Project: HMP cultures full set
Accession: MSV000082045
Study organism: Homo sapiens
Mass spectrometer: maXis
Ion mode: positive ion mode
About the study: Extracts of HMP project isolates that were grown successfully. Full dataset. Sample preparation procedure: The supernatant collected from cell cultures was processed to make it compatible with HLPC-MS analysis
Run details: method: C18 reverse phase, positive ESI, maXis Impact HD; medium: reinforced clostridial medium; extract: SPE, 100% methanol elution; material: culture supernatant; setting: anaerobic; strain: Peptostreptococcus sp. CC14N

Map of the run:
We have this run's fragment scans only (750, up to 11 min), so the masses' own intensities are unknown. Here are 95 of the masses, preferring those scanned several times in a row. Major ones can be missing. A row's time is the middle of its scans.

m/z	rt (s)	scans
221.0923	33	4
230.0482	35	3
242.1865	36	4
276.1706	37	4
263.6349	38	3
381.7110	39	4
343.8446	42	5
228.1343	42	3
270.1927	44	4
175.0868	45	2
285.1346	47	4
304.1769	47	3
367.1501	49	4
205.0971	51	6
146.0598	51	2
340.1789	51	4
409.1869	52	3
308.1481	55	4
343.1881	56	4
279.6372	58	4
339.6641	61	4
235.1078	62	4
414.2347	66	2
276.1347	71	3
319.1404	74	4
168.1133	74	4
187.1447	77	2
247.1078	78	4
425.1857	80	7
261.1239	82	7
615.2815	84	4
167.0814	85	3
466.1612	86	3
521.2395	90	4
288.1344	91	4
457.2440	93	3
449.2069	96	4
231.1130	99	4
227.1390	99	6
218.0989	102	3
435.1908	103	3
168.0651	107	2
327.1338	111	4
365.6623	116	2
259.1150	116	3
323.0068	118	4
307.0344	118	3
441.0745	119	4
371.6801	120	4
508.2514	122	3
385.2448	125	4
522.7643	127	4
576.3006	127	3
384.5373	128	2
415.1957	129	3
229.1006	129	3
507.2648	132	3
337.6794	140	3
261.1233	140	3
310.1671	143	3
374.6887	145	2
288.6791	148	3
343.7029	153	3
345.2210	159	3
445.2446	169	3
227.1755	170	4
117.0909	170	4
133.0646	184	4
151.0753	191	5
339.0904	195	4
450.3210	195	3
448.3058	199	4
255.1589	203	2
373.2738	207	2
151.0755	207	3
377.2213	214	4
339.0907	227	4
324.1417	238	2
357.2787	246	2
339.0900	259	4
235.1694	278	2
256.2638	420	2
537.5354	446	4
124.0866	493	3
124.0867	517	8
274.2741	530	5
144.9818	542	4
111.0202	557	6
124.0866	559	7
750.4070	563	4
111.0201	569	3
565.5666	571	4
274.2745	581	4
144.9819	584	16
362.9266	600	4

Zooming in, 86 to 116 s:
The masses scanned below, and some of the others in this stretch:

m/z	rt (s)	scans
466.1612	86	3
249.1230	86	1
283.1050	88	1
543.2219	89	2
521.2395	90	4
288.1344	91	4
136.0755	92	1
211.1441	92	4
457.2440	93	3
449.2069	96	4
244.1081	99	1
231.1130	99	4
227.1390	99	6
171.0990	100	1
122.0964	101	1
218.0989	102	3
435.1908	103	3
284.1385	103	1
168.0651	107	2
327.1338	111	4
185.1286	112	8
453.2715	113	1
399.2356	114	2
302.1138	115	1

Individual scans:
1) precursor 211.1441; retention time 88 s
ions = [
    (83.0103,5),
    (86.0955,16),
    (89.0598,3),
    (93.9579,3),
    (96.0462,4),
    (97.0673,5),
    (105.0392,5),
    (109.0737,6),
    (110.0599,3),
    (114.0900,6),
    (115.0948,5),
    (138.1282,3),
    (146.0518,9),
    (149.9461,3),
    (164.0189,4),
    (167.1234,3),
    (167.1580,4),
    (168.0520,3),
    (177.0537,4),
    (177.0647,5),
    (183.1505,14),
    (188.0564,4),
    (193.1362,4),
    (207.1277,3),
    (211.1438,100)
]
C11H19N2O2+; most likely C11H18N2O2 as [M+H]+. No structure assigned.

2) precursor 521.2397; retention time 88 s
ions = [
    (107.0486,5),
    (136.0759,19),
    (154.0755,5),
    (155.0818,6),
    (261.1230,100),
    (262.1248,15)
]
Composition C28H33N4O6+; not identified further. Confidence 1.00. Likely class: Carboxylic acids and derivatives.
Assigned peaks: m/z 261.1230 C14H17N2O3+; m/z 155.0818 C7H11N2O2+; m/z 136.0759 C8H10NO+; m/z 107.0486 C7H7O+

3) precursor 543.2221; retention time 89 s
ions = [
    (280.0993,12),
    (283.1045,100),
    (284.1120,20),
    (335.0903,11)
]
Composition C28H32N4NaO6+; not identified further. Confidence 0.98.
Assigned peaks: m/z 280.0993 C20H12N2+•

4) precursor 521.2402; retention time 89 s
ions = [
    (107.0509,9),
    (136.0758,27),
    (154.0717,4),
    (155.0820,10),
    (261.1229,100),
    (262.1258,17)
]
Composition C28H33N4O6+; not identified further. Confidence 1.00. Likely class: Carboxylic acids and derivatives.
Assigned peaks: m/z 261.1229 C14H17N2O3+; m/z 155.0820 C7H11N2O2+; m/z 154.0717 C4H12NO5+; m/z 136.0758 C8H10NO+

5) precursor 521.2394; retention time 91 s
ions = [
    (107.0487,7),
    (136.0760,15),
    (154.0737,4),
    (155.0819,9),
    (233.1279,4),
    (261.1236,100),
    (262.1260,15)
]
Composition C28H33N4O6+; not identified further. Confidence 1.00. Likely class: Carboxylic acids and derivatives.
Assigned peaks: m/z 261.1236 C14H17N2O3+; m/z 233.1279 C13H17N2O2+; m/z 155.0819 C7H11N2O2+; m/z 136.0760 C8H10NO+; m/z 107.0487 C7H7O+

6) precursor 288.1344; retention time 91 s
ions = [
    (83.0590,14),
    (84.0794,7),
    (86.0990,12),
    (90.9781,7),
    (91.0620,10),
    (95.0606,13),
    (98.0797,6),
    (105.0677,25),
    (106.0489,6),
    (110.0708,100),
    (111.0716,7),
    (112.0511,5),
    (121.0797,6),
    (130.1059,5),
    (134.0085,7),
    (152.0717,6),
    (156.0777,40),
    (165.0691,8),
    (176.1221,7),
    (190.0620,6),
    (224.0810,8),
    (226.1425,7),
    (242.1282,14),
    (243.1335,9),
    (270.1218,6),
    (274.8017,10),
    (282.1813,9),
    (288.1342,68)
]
Composition C15H18N3O3+; not identified further. Confidence 1.00. Likely class: Carboxylic acids and derivatives.
Assigned peaks: m/z 288.1342 precursor; m/z 270.1218 C15H16N3O2+ (loss of H2O); m/z 242.1282 C14H16N3O+ (loss of CH2O2); m/z 224.0810 C13H10N3O+; m/z 165.0691 C13H9+; m/z 112.0511 C4H6N3O+; m/z 110.0708 C5H8N3+; m/z 106.0489 C3H8NO3+; m/z 95.0606 C5H7N2+; m/z 84.0794 C5H10N+; m/z 83.0590 C4H7N2+

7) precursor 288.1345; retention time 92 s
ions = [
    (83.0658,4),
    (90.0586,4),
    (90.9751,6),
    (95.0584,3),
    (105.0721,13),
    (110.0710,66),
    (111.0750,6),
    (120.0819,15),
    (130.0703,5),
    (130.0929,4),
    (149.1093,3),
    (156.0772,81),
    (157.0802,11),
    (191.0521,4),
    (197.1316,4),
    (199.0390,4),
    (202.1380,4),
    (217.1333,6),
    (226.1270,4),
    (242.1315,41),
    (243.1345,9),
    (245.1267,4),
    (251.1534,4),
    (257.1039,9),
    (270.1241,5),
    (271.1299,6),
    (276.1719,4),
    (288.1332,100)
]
Composition C15H18N3O3+; not identified further. A better scan would help confirm this. Confidence 0.97.
Assigned peaks: m/z 288.1332 precursor; m/z 270.1241 C15H16N3O2+ (loss of H2O); m/z 245.1267 C14H17N2O2+ (loss of HNCO); m/z 217.1333 C13H17N2O+ (loss of C2HNO2); m/z 199.0390 C12H7O3+ (loss of C3H11N3); m/z 156.0772 C6H10N3O2+; m/z 110.0710 C5H8N3+

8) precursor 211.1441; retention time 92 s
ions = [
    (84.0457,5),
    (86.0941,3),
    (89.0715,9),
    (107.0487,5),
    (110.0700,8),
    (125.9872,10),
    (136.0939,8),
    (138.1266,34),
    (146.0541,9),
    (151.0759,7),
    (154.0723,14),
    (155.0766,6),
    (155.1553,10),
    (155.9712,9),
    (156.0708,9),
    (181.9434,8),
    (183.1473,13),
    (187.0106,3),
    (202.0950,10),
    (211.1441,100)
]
[M+H]+ of C11H18N2O2; a weak lead is Cyclo(proline-leucine), CC(C)CC1NC(=O)C2CCCN2C1=O or something close to it.

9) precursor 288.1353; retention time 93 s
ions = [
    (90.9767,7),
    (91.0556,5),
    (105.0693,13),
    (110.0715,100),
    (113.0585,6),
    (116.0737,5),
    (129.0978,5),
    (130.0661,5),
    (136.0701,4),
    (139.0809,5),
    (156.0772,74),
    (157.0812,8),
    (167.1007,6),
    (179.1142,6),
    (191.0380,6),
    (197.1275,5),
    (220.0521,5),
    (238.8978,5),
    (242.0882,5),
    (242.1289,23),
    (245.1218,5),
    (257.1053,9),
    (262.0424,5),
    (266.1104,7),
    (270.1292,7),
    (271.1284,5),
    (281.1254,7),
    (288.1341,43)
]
Composition C15H18N3O3+; not identified further. Confidence 0.99. Likely class: Carboxylic acids and derivatives.
Assigned peaks: m/z 288.1341 precursor; m/z 242.1289 C14H16N3O+ (loss of CH2O2); m/z 156.0772 C6H10N3O2+; m/z 136.0701 C3H10N3O3+; m/z 130.0661 C9H8N+; m/z 113.0585 C6H9O2+; m/z 110.0715 C5H8N3+; m/z 105.0693 C8H9+

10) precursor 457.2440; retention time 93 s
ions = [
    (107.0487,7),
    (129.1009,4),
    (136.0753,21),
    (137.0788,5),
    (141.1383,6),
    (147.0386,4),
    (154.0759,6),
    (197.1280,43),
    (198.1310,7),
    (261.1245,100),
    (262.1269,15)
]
[M+H]+ of C24H32N4O5; a weak lead is Mabetailiamide, CC(C)C1NC(=O)C2CCCN2C(=O)C(Cc2ccc(O)cc2)NC(=O)C2CCCN2C1=O or something close to it. Confidence 0.57. Likely class: Carboxylic acids and derivatives.
Assigned peaks: m/z 261.1245 C14H17N2O3+; m/z 197.1280 C10H17N2O2+; m/z 147.0386 C4H7N2O4+; m/z 141.1383 C8H17N2+; m/z 136.0753 C8H10NO+; m/z 129.1009 C6H13N2O+; m/z 107.0487 C7H7O+

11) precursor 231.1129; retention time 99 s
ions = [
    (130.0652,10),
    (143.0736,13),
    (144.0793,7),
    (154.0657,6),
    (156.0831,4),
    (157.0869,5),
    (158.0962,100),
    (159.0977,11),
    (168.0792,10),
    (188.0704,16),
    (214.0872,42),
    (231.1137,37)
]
C13H14N2O2, seen as [M+H]+. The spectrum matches Tetrahydroharman-3-carboxylic acid, CC1NC(C(=O)O)Cc2c1[nH]c1ccccc21 (MSI level 2).
Assigned peaks: m/z 231.1137 precursor; m/z 214.0872 C13H12NO2+ (loss of NH3); m/z 188.0704 C11H10NO2+ (loss of C2H5N); m/z 168.0792 C12H10N+ (loss of CH5NO2); m/z 158.0962 C11H12N+ (loss of C2H3NO2); m/z 154.0657 C11H8N+ (loss of C2H7NO2); m/z 144.0793 C10H10N+ (loss of C3H5NO2); m/z 143.0736 C10H9N+•; m/z 130.0652 C9H8N+ indolylmethyl (quinolinium)

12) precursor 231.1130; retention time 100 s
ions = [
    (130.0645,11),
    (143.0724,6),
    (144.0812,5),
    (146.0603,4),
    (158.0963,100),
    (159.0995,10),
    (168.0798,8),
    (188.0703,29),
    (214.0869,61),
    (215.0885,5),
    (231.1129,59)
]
Tetrahydroharman-3-carboxylic acid, C13H14N2O2, [M+H]+, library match (level 2). SMILES CC1NC(C(=O)O)Cc2c1[nH]c1ccccc21.
Assigned peaks: m/z 231.1129 precursor; m/z 214.0869 C13H12NO2+ (loss of NH3); m/z 188.0703 C11H10NO2+ (loss of C2H5N); m/z 168.0798 C12H10N+ (loss of CH5NO2); m/z 158.0963 C11H12N+ (loss of C2H3NO2); m/z 146.0603 C9H8NO+ (loss of C4H7NO); m/z 144.0812 C10H10N+ (loss of C3H5NO2); m/z 130.0645 C9H8N+ indolylmethyl (quinolinium)

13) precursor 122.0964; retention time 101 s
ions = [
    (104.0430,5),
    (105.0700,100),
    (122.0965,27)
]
Composition C8H12N+; not identified further. Confidence 1.00.
Assigned peaks: m/z 122.0965 precursor; m/z 105.0700 C8H9+ (loss of NH3)

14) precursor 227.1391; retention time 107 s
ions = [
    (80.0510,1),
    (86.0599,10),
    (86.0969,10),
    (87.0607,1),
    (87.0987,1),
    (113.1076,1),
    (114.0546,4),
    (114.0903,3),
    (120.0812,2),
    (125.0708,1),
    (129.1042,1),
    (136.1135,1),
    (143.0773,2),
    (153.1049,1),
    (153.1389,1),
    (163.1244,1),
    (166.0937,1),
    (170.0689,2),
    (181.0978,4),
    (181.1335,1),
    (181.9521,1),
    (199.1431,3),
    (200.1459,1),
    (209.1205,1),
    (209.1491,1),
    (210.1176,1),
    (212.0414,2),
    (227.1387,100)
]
C11H19N2O3+; most likely C11H18N2O3 as [M+H]+. No structure assigned. Confidence 0.96.
Assigned peaks: m/z 227.1387 precursor; m/z 199.1431 C10H19N2O2+ (loss of CO); m/z 181.1335 C10H17N2O+ (loss of CH2O2); m/z 181.0978 C9H13N2O2+ (loss of C2H6O); m/z 170.0689 C7H10N2O3+•; m/z 153.1389 C9H17N2+ (loss of C2H2O3); m/z 125.0708 C6H9N2O+; m/z 120.0812 C8H10N+; m/z 114.0903 C6H12NO+; m/z 114.0546 C5H8NO2+; m/z 113.1076 C6H13N2+; m/z 86.0969 C5H12N+; m/z 86.0599 C4H8NO+
Possible structures for C11H18N2O3 [M+H]+ (probability): cyclo(L-Leu-L-4-Hyp), CC(C)CC1NC(=O)C2CC(O)CN2C1=O, p=0.16; CCC(C)C1NC(=O)C2CC(O)CN2C1=O, p=0.13; CC(C)CC1NC(=O)C2C(O)CCN2C1=O, p=0.10; CCC(C)C1NC(=O)C2C(O)CCN2C1=O, p=0.09; CCC(C)C1NC(=O)C2CCC(O)N2C1=O, p=0.05; not listed, p=0.47

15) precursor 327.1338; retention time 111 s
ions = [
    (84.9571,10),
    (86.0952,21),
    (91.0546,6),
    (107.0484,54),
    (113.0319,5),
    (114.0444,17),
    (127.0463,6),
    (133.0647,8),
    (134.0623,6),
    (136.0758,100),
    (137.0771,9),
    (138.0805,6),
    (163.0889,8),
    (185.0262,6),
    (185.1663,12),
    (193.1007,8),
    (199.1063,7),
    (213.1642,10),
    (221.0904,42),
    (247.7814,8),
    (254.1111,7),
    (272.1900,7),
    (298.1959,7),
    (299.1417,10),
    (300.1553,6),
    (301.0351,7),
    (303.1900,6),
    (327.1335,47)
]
C18H19N2O4+; most likely C18H18N2O4 as [M+H]+. No structure assigned. Confidence 0.91. Likely class: Carboxylic acids and derivatives.
Assigned peaks: m/z 327.1335 precursor; m/z 221.0904 C11H13N2O3+; m/z 193.1007 C15H13+; m/z 136.0758 C8H10NO+; m/z 133.0647 C9H9O+; m/z 107.0484 C7H7O+; m/z 91.0546 C7H7+; m/z 86.0952 C5H12N+
Possible structures for C18H18N2O4 [M+H]+ (probability): O=C1NC(Cc2ccc(O)cc2)C(=O)NC1Cc1ccc(O)cc1, p=0.49; not listed, p=0.51

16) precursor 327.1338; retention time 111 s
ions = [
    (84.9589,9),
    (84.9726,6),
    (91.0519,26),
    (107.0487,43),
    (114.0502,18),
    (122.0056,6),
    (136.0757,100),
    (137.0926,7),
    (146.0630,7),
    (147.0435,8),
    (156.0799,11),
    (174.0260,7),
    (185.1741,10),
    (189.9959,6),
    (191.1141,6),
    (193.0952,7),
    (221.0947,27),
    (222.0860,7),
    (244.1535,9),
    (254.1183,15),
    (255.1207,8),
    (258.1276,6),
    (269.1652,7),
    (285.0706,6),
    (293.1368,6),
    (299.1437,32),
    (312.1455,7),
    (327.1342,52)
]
C18H19N2O4+; most likely C18H18N2O4 as [M+H]+. No structure assigned. Confidence 0.87. Likely class: Carboxylic acids and derivatives.
Assigned peaks: m/z 327.1342 precursor; m/z 254.1183 C16H16NO2+ (loss of C2H3NO2); m/z 221.0947 C16H13O+; m/z 156.0799 C11H10N+; m/z 147.0435 C9H7O2+; m/z 136.0757 C8H10NO+; m/z 107.0487 C7H7O+
Possible structures for C18H18N2O4 [M+H]+ (probability): O=C1NC(Cc2ccc(O)cc2)C(=O)NC1Cc1ccc(O)cc1, p=0.49; not listed, p=0.51

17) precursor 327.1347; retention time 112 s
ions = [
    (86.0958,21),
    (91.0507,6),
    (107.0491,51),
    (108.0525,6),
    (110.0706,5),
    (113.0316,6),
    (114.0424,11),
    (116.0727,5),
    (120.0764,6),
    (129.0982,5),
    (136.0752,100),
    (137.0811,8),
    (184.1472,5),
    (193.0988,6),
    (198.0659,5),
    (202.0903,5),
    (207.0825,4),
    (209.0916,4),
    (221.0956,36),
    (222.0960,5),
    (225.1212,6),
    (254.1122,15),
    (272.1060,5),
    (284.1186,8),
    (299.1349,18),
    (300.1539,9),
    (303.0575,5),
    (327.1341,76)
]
[M+H]+ of C18H18N2O4; probably O=C1NC(Cc2ccc(O)cc2)C(=O)NC1Cc1ccc(O)cc1 or a near isomer. Confidence 0.75. Likely class: Carboxylic acids and derivatives.
Assigned peaks: m/z 327.1341 precursor; m/z 221.0956 C16H13O+; m/z 209.0916 C10H13N2O3+; m/z 136.0752 C8H10NO+; m/z 107.0491 C7H7O+; m/z 91.0507 C2H7N2O2+; m/z 86.0958 C5H12N+

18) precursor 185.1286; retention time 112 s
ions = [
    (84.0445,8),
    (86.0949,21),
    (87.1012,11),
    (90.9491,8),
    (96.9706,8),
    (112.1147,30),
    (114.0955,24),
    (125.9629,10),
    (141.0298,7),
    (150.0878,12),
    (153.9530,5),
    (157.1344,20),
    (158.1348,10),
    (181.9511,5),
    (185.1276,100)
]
C9H17N2O2+; most likely C9H16N2O2 as [M+H]+. No structure assigned.

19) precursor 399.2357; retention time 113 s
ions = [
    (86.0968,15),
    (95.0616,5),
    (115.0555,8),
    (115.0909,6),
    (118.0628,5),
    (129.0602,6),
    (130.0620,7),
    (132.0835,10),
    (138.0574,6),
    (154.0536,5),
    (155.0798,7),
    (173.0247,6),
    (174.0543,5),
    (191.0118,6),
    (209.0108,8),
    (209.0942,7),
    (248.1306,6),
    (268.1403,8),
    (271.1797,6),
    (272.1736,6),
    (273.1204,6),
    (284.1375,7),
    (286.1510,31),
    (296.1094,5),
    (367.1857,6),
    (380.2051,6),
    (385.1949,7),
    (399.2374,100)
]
C17H31N6O5+; most likely C17H30N6O5 as [M+H]+. No structure assigned. A better scan would help confirm this. Confidence 0.73.
Assigned peaks: m/z 399.2374 precursor; m/z 367.1857 C16H25N5O5+•; m/z 296.1094 C12H16N4O5+•; m/z 286.1510 C11H20N5O4+; m/z 284.1375 C16H18N3O2+; m/z 273.1204 C10H17N4O5+; m/z 271.1797 C15H21N5+•; m/z 268.1403 C11H18N5O3+; m/z 174.0543 C10H8NO2+; m/z 155.0798 C5H9N5O+•; m/z 86.0968 C5H12N+

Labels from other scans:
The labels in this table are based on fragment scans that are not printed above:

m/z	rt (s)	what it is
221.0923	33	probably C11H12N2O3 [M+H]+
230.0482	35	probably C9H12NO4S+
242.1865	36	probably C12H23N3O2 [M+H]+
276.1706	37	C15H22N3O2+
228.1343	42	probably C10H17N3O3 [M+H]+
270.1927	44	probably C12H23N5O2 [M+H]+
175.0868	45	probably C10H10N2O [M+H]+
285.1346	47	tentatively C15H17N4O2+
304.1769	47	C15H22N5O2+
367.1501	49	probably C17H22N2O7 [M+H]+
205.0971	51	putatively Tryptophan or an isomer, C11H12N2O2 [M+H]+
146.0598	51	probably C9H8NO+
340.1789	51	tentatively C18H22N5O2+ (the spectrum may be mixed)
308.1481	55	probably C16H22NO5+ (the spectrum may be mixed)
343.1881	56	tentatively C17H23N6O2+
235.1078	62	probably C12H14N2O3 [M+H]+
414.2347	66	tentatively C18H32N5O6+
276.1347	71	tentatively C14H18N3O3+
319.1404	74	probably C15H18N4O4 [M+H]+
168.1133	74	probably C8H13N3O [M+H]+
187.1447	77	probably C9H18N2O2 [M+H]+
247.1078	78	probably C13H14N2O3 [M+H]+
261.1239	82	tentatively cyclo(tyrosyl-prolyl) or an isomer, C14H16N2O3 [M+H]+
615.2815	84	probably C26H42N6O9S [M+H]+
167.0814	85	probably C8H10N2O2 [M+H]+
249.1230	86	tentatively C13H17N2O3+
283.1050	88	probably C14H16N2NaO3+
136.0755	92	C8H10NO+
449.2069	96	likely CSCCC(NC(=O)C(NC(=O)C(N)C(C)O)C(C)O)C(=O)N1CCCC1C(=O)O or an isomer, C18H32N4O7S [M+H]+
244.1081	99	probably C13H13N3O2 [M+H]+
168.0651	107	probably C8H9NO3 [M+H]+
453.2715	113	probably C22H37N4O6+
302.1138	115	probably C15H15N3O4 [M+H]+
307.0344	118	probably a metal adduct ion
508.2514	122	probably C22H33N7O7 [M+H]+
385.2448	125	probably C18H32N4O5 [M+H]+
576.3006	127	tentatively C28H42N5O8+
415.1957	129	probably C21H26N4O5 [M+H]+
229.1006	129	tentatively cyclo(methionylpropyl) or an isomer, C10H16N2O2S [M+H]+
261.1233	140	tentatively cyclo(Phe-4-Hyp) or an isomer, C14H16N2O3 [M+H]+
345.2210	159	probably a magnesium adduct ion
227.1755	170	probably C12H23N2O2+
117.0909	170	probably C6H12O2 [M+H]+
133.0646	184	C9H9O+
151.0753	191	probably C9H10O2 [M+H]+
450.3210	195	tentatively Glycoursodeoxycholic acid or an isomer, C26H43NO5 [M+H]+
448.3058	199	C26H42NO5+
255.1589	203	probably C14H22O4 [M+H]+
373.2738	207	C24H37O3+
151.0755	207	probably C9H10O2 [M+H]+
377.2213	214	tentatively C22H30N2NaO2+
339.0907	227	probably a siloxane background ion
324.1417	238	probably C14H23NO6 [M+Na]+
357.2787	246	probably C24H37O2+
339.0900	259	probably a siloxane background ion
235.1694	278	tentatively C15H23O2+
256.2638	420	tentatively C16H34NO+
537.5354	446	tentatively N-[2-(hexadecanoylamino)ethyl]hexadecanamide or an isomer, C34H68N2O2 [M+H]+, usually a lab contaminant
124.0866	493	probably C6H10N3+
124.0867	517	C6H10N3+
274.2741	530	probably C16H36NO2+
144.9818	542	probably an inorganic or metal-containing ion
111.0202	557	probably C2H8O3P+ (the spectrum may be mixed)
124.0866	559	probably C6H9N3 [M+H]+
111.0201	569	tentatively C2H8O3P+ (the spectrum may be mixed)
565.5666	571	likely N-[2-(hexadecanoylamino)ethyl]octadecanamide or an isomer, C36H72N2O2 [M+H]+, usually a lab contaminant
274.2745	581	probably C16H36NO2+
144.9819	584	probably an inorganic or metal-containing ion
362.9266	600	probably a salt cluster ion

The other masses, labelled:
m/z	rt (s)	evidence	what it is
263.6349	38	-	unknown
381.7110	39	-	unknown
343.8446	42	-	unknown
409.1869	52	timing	probably [2M+H]+ of the molecule that gives 205.0971 (putatively Tryptophan or an isomer)
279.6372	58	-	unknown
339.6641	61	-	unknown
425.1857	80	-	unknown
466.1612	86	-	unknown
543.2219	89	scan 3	C28H32N4NaO6+
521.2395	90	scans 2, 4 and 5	C28H33N4O6+
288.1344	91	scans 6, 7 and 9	C15H18N3O3+
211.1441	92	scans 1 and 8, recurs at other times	tentatively Cyclo(proline-leucine) or an isomer, C11H18N2O2 [M+H]+ (perhaps background, or a peak's tail)
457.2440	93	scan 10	tentatively Mabetailiamide or an isomer, C24H32N4O5 [M+H]+
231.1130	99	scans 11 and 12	putatively Tetrahydroharman-3-carboxylic acid, C13H14N2O2 [M+H]+
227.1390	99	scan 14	probably C11H18N2O3 [M+H]+
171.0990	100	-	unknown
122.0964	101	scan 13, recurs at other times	C8H12N+ (perhaps background, or a peak's tail)
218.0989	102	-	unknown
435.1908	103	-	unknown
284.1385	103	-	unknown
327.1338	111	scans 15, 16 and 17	likely O=C1NC(Cc2ccc(O)cc2)C(=O)NC1Cc1ccc(O)cc1 or an isomer, C18H18N2O4 [M+H]+
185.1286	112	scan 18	probably C9H16N2O2 [M+H]+
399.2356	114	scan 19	probably C17H30N6O5 [M+H]+
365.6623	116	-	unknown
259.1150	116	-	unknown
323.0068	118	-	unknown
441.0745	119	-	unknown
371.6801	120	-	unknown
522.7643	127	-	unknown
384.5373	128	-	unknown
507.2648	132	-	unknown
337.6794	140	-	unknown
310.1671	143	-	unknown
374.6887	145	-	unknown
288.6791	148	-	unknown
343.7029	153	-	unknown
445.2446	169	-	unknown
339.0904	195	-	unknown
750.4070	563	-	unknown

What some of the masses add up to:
- At 51 s, 2 masses probably come from one molecule, putatively Tryptophan or an isomer (C11H12N2O2): 205.0971 [M+H]+ and 409.1869 [2M+H]+.